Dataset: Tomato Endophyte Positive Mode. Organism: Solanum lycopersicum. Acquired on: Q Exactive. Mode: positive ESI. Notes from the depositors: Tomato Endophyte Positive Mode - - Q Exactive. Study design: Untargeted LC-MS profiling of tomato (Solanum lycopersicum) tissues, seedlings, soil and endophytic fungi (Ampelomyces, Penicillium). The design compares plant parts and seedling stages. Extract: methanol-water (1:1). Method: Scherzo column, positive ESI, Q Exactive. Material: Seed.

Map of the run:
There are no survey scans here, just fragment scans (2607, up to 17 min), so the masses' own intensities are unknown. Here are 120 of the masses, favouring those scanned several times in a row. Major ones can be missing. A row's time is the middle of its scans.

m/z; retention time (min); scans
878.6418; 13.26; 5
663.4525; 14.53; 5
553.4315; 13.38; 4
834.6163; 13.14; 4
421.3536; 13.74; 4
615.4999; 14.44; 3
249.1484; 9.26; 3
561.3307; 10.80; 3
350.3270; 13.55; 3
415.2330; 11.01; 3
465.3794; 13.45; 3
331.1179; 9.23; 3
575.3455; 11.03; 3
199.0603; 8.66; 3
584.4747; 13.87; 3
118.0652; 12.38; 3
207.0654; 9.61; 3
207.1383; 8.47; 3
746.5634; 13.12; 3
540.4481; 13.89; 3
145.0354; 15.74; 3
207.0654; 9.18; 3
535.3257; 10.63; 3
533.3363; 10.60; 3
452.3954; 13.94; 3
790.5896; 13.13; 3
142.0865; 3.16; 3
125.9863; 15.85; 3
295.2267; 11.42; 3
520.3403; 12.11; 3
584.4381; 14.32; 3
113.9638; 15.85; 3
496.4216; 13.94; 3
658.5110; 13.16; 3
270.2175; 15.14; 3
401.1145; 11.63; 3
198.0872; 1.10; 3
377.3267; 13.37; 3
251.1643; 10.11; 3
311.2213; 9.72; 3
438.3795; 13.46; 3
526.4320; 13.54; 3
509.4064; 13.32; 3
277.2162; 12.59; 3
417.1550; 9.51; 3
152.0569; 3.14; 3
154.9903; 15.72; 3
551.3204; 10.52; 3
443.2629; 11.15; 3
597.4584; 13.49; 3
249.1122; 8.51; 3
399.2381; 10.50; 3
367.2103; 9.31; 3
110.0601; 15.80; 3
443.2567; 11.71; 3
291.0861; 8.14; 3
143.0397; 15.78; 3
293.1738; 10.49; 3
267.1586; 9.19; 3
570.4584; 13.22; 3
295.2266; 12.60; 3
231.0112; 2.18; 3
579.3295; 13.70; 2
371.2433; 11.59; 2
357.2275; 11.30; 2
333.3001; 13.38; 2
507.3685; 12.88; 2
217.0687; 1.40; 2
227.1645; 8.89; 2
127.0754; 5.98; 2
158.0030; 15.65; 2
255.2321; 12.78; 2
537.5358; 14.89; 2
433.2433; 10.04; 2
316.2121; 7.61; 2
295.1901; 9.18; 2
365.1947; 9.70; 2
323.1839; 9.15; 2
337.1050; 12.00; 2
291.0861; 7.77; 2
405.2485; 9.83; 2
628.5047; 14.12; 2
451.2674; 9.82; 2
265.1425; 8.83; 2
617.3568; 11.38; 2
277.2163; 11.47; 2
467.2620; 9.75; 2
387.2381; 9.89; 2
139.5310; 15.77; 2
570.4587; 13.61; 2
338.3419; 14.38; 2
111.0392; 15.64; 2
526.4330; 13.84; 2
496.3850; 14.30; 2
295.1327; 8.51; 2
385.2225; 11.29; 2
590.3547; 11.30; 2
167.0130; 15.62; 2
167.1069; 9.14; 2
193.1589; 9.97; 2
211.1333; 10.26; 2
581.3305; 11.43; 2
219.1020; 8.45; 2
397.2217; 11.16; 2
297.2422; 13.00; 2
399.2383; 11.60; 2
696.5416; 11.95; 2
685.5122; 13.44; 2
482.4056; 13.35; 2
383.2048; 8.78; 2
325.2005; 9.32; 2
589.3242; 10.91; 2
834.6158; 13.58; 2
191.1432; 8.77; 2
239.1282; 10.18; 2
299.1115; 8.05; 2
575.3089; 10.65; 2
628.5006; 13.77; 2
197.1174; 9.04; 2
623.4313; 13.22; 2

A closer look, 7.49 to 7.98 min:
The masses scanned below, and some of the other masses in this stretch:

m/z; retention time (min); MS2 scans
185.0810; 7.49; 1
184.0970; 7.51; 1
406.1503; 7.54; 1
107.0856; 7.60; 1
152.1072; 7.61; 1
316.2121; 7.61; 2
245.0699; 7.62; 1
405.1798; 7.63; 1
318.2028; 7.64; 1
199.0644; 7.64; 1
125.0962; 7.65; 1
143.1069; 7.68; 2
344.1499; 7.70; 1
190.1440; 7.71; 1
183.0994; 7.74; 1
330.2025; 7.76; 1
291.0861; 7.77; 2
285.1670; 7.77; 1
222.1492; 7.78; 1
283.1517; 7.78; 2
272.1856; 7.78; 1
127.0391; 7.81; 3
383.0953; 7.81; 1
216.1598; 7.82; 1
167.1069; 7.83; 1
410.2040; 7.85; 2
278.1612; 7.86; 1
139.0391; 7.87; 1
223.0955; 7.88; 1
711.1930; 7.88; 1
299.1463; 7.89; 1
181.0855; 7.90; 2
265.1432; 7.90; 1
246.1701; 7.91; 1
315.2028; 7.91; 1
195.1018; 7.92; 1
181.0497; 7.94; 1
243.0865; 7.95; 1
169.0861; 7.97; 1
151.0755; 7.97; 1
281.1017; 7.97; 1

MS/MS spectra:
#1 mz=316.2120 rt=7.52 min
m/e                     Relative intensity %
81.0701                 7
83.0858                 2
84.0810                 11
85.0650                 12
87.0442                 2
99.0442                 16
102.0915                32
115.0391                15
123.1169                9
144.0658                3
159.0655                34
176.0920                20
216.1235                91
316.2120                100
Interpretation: Tentatively COC(=O)CCC(=O)OCCN1C(C)(C)CC(O)CC1(C)C (C16H29NO5, [M+H]+). Estimated probability 0.66.
Candidates for C16H29NO5 [M+H]+, with the chance of each: 66% COC(=O)CCC(=O)OCCN1C(C)(C)CC(O)CC1(C)C; 6% C=C(CC(=O)OC)OOCCN1C(C)(C)CC(O)CC1(C)C; 3% COC(=O)CCC(=O)OCCN1C(C)(C)CCC(O)C1(C)C; 25% none of these
Peak formulas, by exact mass: 316.2120 C16H30NO5+ precursor; 216.1235 C10H18NO4+; 176.0920 C7H14NO4+; 159.0655 C7H11O4+; 123.1169 C9H15+; 115.0391 C5H7O3+; 102.0915 C5H12NO+; 99.0442 C5H7O2+; 85.0650 C5H9O+; 84.0810 C5H10N+; 81.0701 C6H9+

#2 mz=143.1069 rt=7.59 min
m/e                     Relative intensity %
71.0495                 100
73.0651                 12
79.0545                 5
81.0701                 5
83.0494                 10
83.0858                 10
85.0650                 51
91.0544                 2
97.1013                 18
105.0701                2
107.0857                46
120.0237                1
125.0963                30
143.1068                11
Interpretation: Composition C8H15O2+; not identified further. Estimated probability 1.00.
Peak formulas, by exact mass: 143.1068 C8H15O2+ precursor; 125.0963 C8H13O+ loss of H2O; 107.0857 C8H11+ loss of 2 H2O; 97.1013 C7H13+ loss of CH2O2; 85.0650 C5H9O+ loss of C3H6O; 83.0858 C6H11+ loss of C2H4O2; 83.0494 C5H7O+ loss of C3H8O; 81.0701 C6H9+ loss of C2H6O2; 79.0545 C6H7+; 73.0651 C4H9O+ loss of C4H6O; 71.0495 C4H7O+ loss of C4H8O

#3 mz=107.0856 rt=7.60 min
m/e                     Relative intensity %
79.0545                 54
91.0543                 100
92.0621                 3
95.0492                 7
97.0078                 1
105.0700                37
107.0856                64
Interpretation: Composition C8H11+; not identified further. Estimated probability 1.00.
Peak formulas, by exact mass: 107.0856 C8H11+ precursor; 91.0543 C7H7+ loss of CH4; 79.0545 C6H7+ loss of C2H4

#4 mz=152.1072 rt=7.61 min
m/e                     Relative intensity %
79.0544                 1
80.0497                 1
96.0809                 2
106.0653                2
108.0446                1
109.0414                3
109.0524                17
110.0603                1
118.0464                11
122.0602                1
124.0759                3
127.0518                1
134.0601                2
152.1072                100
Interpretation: Likely formula C9H13NO ([M+H]+, ion C9H14NO+). Estimated probability 0.83.
Peak formulas, by exact mass: 152.1072 C9H14NO+ precursor; 124.0759 C7H10NO+ loss of C2H4; 122.0602 C7H8NO+ loss of C2H6; 110.0603 C6H8NO+ loss of C3H6; 109.0524 C6H7NO+•; 108.0446 C6H6NO+ loss of C3H8; 106.0653 C7H8N+ loss of C2H6O; 96.0809 C6H10N+ loss of C3H4O; 80.0497 C5H6N+ loss of C4H8O; 79.0544 C6H7+ loss of C3H7NO

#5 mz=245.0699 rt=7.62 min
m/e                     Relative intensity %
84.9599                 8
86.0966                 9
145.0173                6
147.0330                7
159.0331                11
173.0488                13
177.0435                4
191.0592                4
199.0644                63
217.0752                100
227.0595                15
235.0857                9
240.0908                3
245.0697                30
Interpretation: Reads as metal adduct ion. Estimated probability 0.85.

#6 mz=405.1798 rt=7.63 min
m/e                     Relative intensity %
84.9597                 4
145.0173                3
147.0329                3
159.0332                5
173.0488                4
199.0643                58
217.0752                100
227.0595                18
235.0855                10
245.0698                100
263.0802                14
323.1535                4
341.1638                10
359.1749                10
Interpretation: Precursor loses CH2O2 to 359.1749, CH2O2 + H2O to 341.1638.

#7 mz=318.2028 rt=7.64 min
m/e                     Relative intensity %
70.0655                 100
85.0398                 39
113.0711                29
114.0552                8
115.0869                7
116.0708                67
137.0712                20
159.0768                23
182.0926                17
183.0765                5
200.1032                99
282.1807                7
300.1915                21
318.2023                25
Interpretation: Tentative composition C14H28N3O5+. Estimated probability 0.51.
Peak formulas, by exact mass: 318.2023 C14H28N3O5+ precursor; 300.1915 C14H26N3O4+ loss of H2O; 282.1807 C14H24N3O3+ loss of 2 H2O; 200.1032 C8H14N3O3+; 159.0768 C6H11N2O3+; 137.0712 C7H9N2O+; 116.0708 C5H10NO2+; 115.0869 C5H11N2O+; 114.0552 C5H8NO2+; 113.0711 C5H9N2O+; 85.0398 C3H5N2O+; 70.0655 C4H8N+

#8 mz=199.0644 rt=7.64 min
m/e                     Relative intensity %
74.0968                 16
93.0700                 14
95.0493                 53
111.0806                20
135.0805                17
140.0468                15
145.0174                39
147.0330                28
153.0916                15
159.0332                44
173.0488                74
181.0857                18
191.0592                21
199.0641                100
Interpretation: Likely calcium adduct ion: CaC8H15O3+. Estimated probability 0.59.

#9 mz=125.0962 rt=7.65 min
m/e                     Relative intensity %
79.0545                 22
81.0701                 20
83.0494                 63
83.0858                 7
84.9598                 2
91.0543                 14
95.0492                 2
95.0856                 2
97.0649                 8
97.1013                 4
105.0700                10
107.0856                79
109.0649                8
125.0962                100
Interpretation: Composition C8H13O+; not identified further. Estimated probability 1.00.
Peak formulas, by exact mass: 125.0962 C8H13O+ precursor; 109.0649 C7H9O+ loss of CH4; 107.0856 C8H11+ loss of H2O; 97.1013 C7H13+ loss of CO; 97.0649 C6H9O+ loss of C2H4; 91.0543 C7H7+; 83.0858 C6H11+ loss of C2H2O; 83.0494 C5H7O+ loss of C3H6; 81.0701 C6H9+ loss of C2H4O; 79.0545 C6H7+ loss of C2H6O

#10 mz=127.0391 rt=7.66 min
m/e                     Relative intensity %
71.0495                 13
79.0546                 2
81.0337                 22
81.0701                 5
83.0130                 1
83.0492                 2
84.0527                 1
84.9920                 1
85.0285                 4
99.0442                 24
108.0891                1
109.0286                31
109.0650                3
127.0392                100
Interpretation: Composition C6H7O3+; not identified further. Estimated probability 1.00.
Peak formulas, by exact mass: 127.0392 C6H7O3+ precursor; 109.0286 C6H5O2+ loss of H2O; 99.0442 C5H7O2+ loss of CO; 85.0285 C4H5O2+ loss of C2H2O; 83.0492 C5H7O+ loss of CO2; 81.0337 C5H5O+ loss of CH2O2; 71.0495 C4H7O+ loss of C2O2

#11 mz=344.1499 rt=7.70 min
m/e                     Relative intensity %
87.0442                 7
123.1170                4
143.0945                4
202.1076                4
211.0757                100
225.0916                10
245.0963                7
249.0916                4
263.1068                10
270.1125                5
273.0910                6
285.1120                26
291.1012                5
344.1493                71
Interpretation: Tentative composition C19H22NO5+. Estimated probability 0.84.
Peak formulas, by exact mass: 344.1493 C19H22NO5+ precursor; 291.1012 C19H15O3+ loss of 2 H2O + NH3; 285.1120 C17H17O4+ loss of C2H5NO; 273.0910 C19H13O2+; 270.1125 C16H16NO3+ loss of C3H6O2; 263.1068 C18H15O2+; 249.0916 C17H13O2+; 245.0963 C18H13O+; 225.0916 C15H13O2+; 211.0757 C14H11O2+; 202.1076 C9H16NO4+; 87.0442 C4H7O2+

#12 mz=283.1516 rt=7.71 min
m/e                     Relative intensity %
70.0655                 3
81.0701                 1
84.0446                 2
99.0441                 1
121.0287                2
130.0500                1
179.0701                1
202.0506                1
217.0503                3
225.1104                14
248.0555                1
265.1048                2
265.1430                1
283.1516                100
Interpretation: Fragments with one fitting formula: 99.0441 C5H7O2+, 84.0446 C4H6NO+, 81.0701 C6H9+, 70.0655 C4H8N+. Possible markers: 70.0655 (proline immonium).

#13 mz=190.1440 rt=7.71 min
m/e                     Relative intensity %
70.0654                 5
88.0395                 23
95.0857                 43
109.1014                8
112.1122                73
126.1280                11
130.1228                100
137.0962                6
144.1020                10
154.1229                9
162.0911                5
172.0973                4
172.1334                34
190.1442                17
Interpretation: Likely formula C9H19NO3 ([M+H]+, ion C9H20NO3+). Estimated probability 0.98. Likely class: Carboxylic acids and derivatives.
Candidates for C9H19NO3 [M+H]+, with the chance of each: 19% CCCCCC(O)C(N)CC(=O)O (in silico); 3% CCCCC(O)CC(N)CC(=O)O (in silico); 78% none of these
Peak formulas, by exact mass: 190.1442 C9H20NO3+ precursor; 172.1334 C9H18NO2+ loss of H2O; 154.1229 C9H16NO+ loss of 2 H2O; 144.1020 C7H14NO2+ loss of C2H6O; 137.0962 C9H13O+ loss of 2 H2O + NH3; 130.1228 C7H16NO+ loss of C2H4O2; 126.1280 C8H16N+ loss of CH2O2 + H2O; 112.1122 C7H14N+ loss of C2H6O3; 109.1014 C8H13+; 95.0857 C7H11+; 88.0395 C3H6NO2+; 70.0654 C4H8N+

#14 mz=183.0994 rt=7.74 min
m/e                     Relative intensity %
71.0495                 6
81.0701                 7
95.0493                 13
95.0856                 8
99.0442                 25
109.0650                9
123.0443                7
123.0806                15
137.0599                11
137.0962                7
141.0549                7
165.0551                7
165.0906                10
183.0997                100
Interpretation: Tentative composition C6H11N6O+. A better scan would help confirm this.

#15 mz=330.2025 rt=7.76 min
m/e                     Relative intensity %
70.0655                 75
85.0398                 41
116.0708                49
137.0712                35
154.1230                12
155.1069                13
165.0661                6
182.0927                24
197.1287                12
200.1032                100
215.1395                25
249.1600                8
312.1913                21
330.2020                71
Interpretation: Composition C15H28N3O5+; not identified further. Estimated probability 0.98.
Peak formulas, by exact mass: 330.2020 C15H28N3O5+ precursor; 312.1913 C15H26N3O4+ loss of H2O; 249.1600 C14H21N2O2+; 215.1395 C10H19N2O3+; 200.1032 C8H14N3O3+; 197.1287 C10H17N2O2+; 182.0927 C8H12N3O2+; 165.0661 C8H9N2O2+; 155.1069 C9H15O2+; 154.1230 C9H16NO+; 137.0712 C7H9N2O+; 116.0708 C5H10NO2+; 85.0398 C3H5N2O+; 70.0655 C4H8N+

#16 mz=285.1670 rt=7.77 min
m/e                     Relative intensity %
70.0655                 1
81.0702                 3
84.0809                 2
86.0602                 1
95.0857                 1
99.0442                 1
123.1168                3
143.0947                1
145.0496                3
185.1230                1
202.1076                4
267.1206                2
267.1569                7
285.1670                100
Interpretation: Precursor loses H2O to 267.1569. Fragments with one fitting formula: 123.1168 C9H15+, 95.0857 C7H11+, 86.0602 C4H8NO+, 84.0809 C5H10N+, 81.0702 C6H9+, 70.0655 C4H8N+. Possible markers: 84.0809 (lysine or pipecolate immonium).

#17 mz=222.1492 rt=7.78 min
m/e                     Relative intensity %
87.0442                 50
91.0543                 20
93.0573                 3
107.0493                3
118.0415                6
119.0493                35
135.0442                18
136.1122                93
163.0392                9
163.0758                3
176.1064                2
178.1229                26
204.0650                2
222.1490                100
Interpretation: Composition C13H20NO2+; not identified further. Estimated probability 0.99.
Peak formulas, by exact mass: 222.1490 C13H20NO2+ precursor; 178.1229 C11H16NO+ loss of C2H4O; 136.1122 C9H14N+ loss of C4H6O2; 135.0442 C8H7O2+ loss of C5H13N; 119.0493 C8H7O+; 91.0543 C7H7+; 87.0442 C4H7O2+

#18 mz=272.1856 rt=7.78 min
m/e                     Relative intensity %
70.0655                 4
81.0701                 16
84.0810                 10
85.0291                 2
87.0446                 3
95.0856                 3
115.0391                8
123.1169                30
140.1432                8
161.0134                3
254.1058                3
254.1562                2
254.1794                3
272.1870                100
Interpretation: Likely formula C14H25NO4 ([M+H]+, ion C14H26NO4+). Estimated probability 0.81.
Candidates for C14H25NO4 [M+H]+, with the chance of each: 33% CC1(C)CC(OC(=O)CCCC(=O)O)CC(C)(C)N1; 67% none of these
Peak formulas, by exact mass: 272.1870 C14H26NO4+ precursor; 140.1432 C9H18N+; 123.1169 C9H15+; 115.0391 C5H7O3+; 95.0856 C7H11+; 87.0446 C4H7O2+; 85.0291 C4H5O2+; 84.0810 C5H10N+; 81.0701 C6H9+; 70.0655 C4H8N+

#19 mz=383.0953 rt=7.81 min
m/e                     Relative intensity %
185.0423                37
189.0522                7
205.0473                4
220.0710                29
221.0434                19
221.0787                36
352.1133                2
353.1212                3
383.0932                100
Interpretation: Likely formula C15H20O10 ([M+Na]+, ion C15H20NaO10+). Estimated probability 0.97.
Candidates for C15H20O10 [M+Na]+, with the chance of each: 11% Benzoic acid + 1O, 2MeO, O-Hex, COc1cc(C(=O)OC2OC(CO)C(O)C(O)C2O)cc(OC)c1O; 9% Glucosyringic acid, COc1cc(C(=O)O)cc(OC)c1OC1OC(CO)C(O)C(O)C1O; 3% COc1cc(C(=O)OC2OC(CO)C(O)C(O)C2O)cc(O)c1OC; 77% none of these
Peak formulas, by exact mass: 383.0932 C15H20NaO10+ precursor; 221.0787 C10H14NaO4+; 221.0434 C9H10NaO5+; 220.0710 C10H13NaO4+•; 205.0473 C9H10NaO4+; 189.0522 C9H10NaO3+; 185.0423 C6H10NaO5+

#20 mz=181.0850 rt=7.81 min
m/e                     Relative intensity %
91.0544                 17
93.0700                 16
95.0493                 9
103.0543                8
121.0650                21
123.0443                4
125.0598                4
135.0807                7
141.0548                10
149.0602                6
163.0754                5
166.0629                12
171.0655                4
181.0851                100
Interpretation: Composition C10H13O3+; not identified further. Estimated probability 1.00.
Peak formulas, by exact mass: 181.0851 C10H13O3+ precursor; 166.0629 C9H10O3+•; 163.0754 C10H11O2+ loss of H2O; 149.0602 C9H9O2+ loss of CH4O; 141.0548 C7H9O3+ loss of C3H4; 135.0807 C9H11O+ loss of CH2O2; 125.0598 C7H9O2+ loss of C3H4O; 123.0443 C7H7O2+ loss of C3H6O; 121.0650 C8H9O+ loss of C2H4O2; 103.0543 C8H7+ loss of C2H6O3; 95.0493 C6H7O+ loss of C4H6O2; 93.0700 C7H9+ loss of C3H4O3; 91.0544 C7H7+ loss of C3H6O3

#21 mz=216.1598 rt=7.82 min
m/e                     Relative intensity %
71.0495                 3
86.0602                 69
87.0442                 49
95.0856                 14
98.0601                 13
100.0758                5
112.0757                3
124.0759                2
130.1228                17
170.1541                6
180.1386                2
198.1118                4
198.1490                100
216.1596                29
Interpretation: Likely formula C11H21NO3 ([M+H]+, ion C11H22NO3+). Estimated probability 0.93. Likely class: Carboxylic acids and derivatives.
Peak formulas, by exact mass: 216.1596 C11H22NO3+ precursor; 198.1490 C11H20NO2+ loss of H2O; 170.1541 C10H20NO+ loss of CH2O2; 130.1228 C7H16NO+ loss of C4H6O2; 100.0758 C5H10NO+; 98.0601 C5H8NO+; 95.0856 C7H11+; 87.0442 C4H7O2+; 86.0602 C4H8NO+

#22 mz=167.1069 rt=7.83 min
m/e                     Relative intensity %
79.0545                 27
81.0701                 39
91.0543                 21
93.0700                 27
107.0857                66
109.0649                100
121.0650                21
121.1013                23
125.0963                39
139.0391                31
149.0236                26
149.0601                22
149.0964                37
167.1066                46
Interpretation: Composition C10H15O2+; not identified further. Estimated probability 1.00.
Peak formulas, by exact mass: 167.1066 C10H15O2+ precursor; 149.0964 C10H13O+ loss of H2O; 125.0963 C8H13O+ loss of C2H2O; 121.1013 C9H13+ loss of CH2O2; 121.0650 C8H9O+ loss of C2H6O; 109.0649 C7H9O+ loss of C3H6O; 107.0857 C8H11+ loss of C2H4O2; 93.0700 C7H9+ loss of C3H6O2; 91.0543 C7H7+ loss of C3H8O2; 81.0701 C6H9+ loss of C4H6O2; 79.0545 C6H7+ loss of C4H8O2

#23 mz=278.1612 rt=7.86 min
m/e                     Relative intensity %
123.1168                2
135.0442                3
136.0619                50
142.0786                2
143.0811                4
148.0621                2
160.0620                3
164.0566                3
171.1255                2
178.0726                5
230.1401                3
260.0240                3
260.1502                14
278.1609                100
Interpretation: Tentative composition C13H20N5O2+. Estimated probability 0.51.
Peak formulas, by exact mass: 278.1609 C13H20N5O2+ precursor; 260.1502 C13H18N5O+ loss of H2O; 230.1401 C12H16N5+ loss of CH4O2; 178.0726 C7H8N5O+; 164.0566 C6H6N5O+; 160.0620 C7H6N5+; 148.0621 C6H6N5+; 143.0811 C6H11N2O2+; 136.0619 C5H6N5+; 135.0442 C8H7O2+

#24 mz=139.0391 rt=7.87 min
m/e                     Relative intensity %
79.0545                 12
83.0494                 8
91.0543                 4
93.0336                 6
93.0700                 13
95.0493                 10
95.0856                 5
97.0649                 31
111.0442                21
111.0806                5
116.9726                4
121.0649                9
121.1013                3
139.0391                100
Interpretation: Composition C7H7O3+; not identified further.

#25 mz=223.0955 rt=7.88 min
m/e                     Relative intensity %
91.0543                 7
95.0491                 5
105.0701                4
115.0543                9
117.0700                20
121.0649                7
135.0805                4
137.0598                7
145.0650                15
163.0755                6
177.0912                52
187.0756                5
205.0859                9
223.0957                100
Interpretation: Likely formula C12H14O4 ([M+H]+, ion C12H15O4+). Estimated probability 0.96.
Peak formulas, by exact mass: 223.0957 C12H15O4+ precursor; 205.0859 C12H13O3+ loss of H2O; 187.0756 C12H11O2+ loss of 2 H2O; 177.0912 C11H13O2+ loss of CH2O2; 163.0755 C10H11O2+ loss of C2H4O2; 145.0650 C10H9O+ loss of C2H6O3; 137.0598 C8H9O2+ loss of C4H6O2; 135.0805 C9H11O+ loss of C3H4O3; 121.0649 C8H9O+; 117.0700 C9H9+; 115.0543 C9H7+; 105.0701 C8H9+; 95.0491 C6H7O+; 91.0543 C7H7+

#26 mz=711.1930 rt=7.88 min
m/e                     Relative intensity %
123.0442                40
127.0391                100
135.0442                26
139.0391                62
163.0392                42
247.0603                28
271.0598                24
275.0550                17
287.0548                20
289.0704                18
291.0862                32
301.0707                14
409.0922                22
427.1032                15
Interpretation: Likely formula C35H34O16 ([M+H]+, ion C35H35O16+). Estimated probability 0.97.
Candidates for C35H34O16 [M+H]+, with the chance of each: 16% Oc1cc(O)c2c(c1)OC(c1ccc(O)c(O)c1)C(OC1OCC(O)C(O)C1O)C2c1c(O)cc(O)c2c1OC(c1ccc(O)c(O)c1)C(O)C2 (in silico); 6% Oc1cc(O)c2c(c1)OC(c1ccc(O)c(O)c1)C(O)C2c1c(OC2OCC(O)C(O)C2O)cc(O)c2c1OC(c1ccc(O)c(O)c1)C(O)C2; 78% none of these
Peak formulas, by exact mass: 427.1032 C22H19O9+; 409.0922 C22H17O8+; 301.0707 C16H13O6+; 291.0862 C15H15O6+; 289.0704 C15H13O6+; 287.0548 C15H11O6+; 275.0550 C14H11O6+; 271.0598 C15H11O5+; 247.0603 C13H11O5+; 163.0392 C9H7O3+; 139.0391 C7H7O3+; 135.0442 C8H7O2+; 127.0391 C6H7O3+; 123.0442 C7H7O2+

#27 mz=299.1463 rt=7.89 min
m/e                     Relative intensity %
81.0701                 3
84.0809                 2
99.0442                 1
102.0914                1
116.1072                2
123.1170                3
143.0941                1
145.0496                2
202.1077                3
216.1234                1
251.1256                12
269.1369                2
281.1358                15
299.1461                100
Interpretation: Precursor loses H2O to 281.1358, CH2O to 269.1369. Fragments with one fitting formula: 123.1170 C9H15+, 116.1072 C6H14NO+, 102.0914 C5H12NO+, 99.0442 C5H7O2+, 84.0809 C5H10N+, 81.0701 C6H9+.

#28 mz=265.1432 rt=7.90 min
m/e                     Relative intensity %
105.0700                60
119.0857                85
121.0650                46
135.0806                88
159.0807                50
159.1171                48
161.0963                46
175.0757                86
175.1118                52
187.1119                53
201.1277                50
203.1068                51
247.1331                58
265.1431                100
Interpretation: Composition C15H21O4+; not identified further. Estimated probability 1.00.
Peak formulas, by exact mass: 265.1431 C15H21O4+ precursor; 247.1331 C15H19O3+ loss of H2O; 203.1068 C13H15O2+ loss of C2H6O2; 201.1277 C14H17O+ loss of CH2O2 + H2O; 187.1119 C13H15O+ loss of C2H6O3; 175.1118 C12H15O+ loss of C3H6O3; 175.0757 C11H11O2+ loss of C4H10O2; 161.0963 C11H13O+; 159.1171 C12H15+; 159.0807 C11H11O+; 135.0806 C9H11O+; 121.0650 C8H9O+; 119.0857 C9H11+; 105.0700 C8H9+

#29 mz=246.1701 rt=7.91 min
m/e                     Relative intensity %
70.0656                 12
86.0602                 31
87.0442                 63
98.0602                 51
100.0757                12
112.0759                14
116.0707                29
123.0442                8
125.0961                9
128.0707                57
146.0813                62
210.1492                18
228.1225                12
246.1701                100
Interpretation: Composition C12H24NO4+; not identified further. Estimated probability 1.00.
Peak formulas, by exact mass: 246.1701 C12H24NO4+ precursor; 210.1492 C12H20NO2+ loss of 2 H2O; 146.0813 C6H12NO3+; 128.0707 C6H10NO2+; 125.0961 C8H13O+; 123.0442 C7H7O2+; 116.0707 C5H10NO2+; 112.0759 C6H10NO+; 100.0757 C5H10NO+; 98.0602 C5H8NO+; 87.0442 C4H7O2+; 86.0602 C4H8NO+; 70.0656 C4H8N+

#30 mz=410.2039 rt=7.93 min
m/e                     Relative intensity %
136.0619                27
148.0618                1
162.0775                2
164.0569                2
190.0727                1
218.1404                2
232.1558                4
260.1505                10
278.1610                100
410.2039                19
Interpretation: Tentative composition C18H28N5O6+. Estimated probability 0.67.
Peak formulas, by exact mass: 410.2039 C18H28N5O6+ precursor; 278.1610 C13H20N5O2+; 136.0619 C5H6N5+

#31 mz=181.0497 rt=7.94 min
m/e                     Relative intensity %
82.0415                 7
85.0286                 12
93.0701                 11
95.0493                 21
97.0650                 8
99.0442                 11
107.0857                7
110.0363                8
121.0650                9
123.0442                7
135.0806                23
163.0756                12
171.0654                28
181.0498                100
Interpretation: Composition C9H9O4+; not identified further. Estimated probability 1.00.
Peak formulas, by exact mass: 181.0498 C9H9O4+ precursor; 123.0442 C7H7O2+ loss of C2H2O2; 110.0363 C6H6O2+•; 99.0442 C5H7O2+ loss of C4H2O2; 97.0650 C6H9O+ loss of C3O3; 95.0493 C6H7O+ loss of C3H2O3; 93.0701 C7H9+ loss of C2O4; 85.0286 C4H5O2+ loss of C5H4O2

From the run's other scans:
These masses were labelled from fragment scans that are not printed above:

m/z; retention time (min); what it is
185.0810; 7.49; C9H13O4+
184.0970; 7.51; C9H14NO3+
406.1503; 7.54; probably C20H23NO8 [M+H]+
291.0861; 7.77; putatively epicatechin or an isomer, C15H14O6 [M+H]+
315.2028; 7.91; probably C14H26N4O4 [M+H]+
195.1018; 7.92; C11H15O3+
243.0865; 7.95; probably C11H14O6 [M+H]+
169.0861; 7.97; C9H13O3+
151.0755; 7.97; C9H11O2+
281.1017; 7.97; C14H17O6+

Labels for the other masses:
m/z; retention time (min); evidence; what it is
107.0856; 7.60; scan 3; C8H11+
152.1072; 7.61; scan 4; probably C9H13NO [M+H]+
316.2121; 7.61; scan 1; tentatively COC(=O)CCC(=O)OCCN1C(C)(C)CC(O)CC1(C)C, C16H29NO5 [M+H]+, usually a lab contaminant
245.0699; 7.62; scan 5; probably a metal adduct ion
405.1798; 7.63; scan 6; no label
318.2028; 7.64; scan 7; tentatively C14H28N3O5+
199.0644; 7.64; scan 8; probably a calcium adduct ion
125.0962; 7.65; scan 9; C8H13O+
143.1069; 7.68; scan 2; C8H15O2+
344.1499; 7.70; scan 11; tentatively C19H22NO5+
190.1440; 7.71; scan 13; probably C9H19NO3 [M+H]+
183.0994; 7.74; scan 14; tentatively C6H11N6O+
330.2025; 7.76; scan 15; C15H28N3O5+
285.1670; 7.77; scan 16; no label
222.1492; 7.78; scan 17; C13H20NO2+
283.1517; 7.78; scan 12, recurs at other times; no label (perhaps background, or a peak's tail)
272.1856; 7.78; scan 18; probably C14H25NO4 [M+H]+
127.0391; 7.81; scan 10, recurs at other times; C6H7O3+ (perhaps background, or a peak's tail)
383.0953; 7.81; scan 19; probably C15H20O10 [M+Na]+
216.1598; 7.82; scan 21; probably C11H21NO3 [M+H]+
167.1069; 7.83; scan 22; C10H15O2+
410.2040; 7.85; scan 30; tentatively C18H28N5O6+
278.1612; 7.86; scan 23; tentatively C13H20N5O2+
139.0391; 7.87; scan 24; probably C7H7O3+
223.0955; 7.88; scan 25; probably C12H14O4 [M+H]+
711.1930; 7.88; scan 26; probably C35H34O16 [M+H]+
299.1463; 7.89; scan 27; no label
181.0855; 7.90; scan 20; C10H13O3+
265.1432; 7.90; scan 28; C15H21O4+
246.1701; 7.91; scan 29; C12H24NO4+
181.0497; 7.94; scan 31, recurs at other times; C9H9O4+ (perhaps background, or a peak's tail)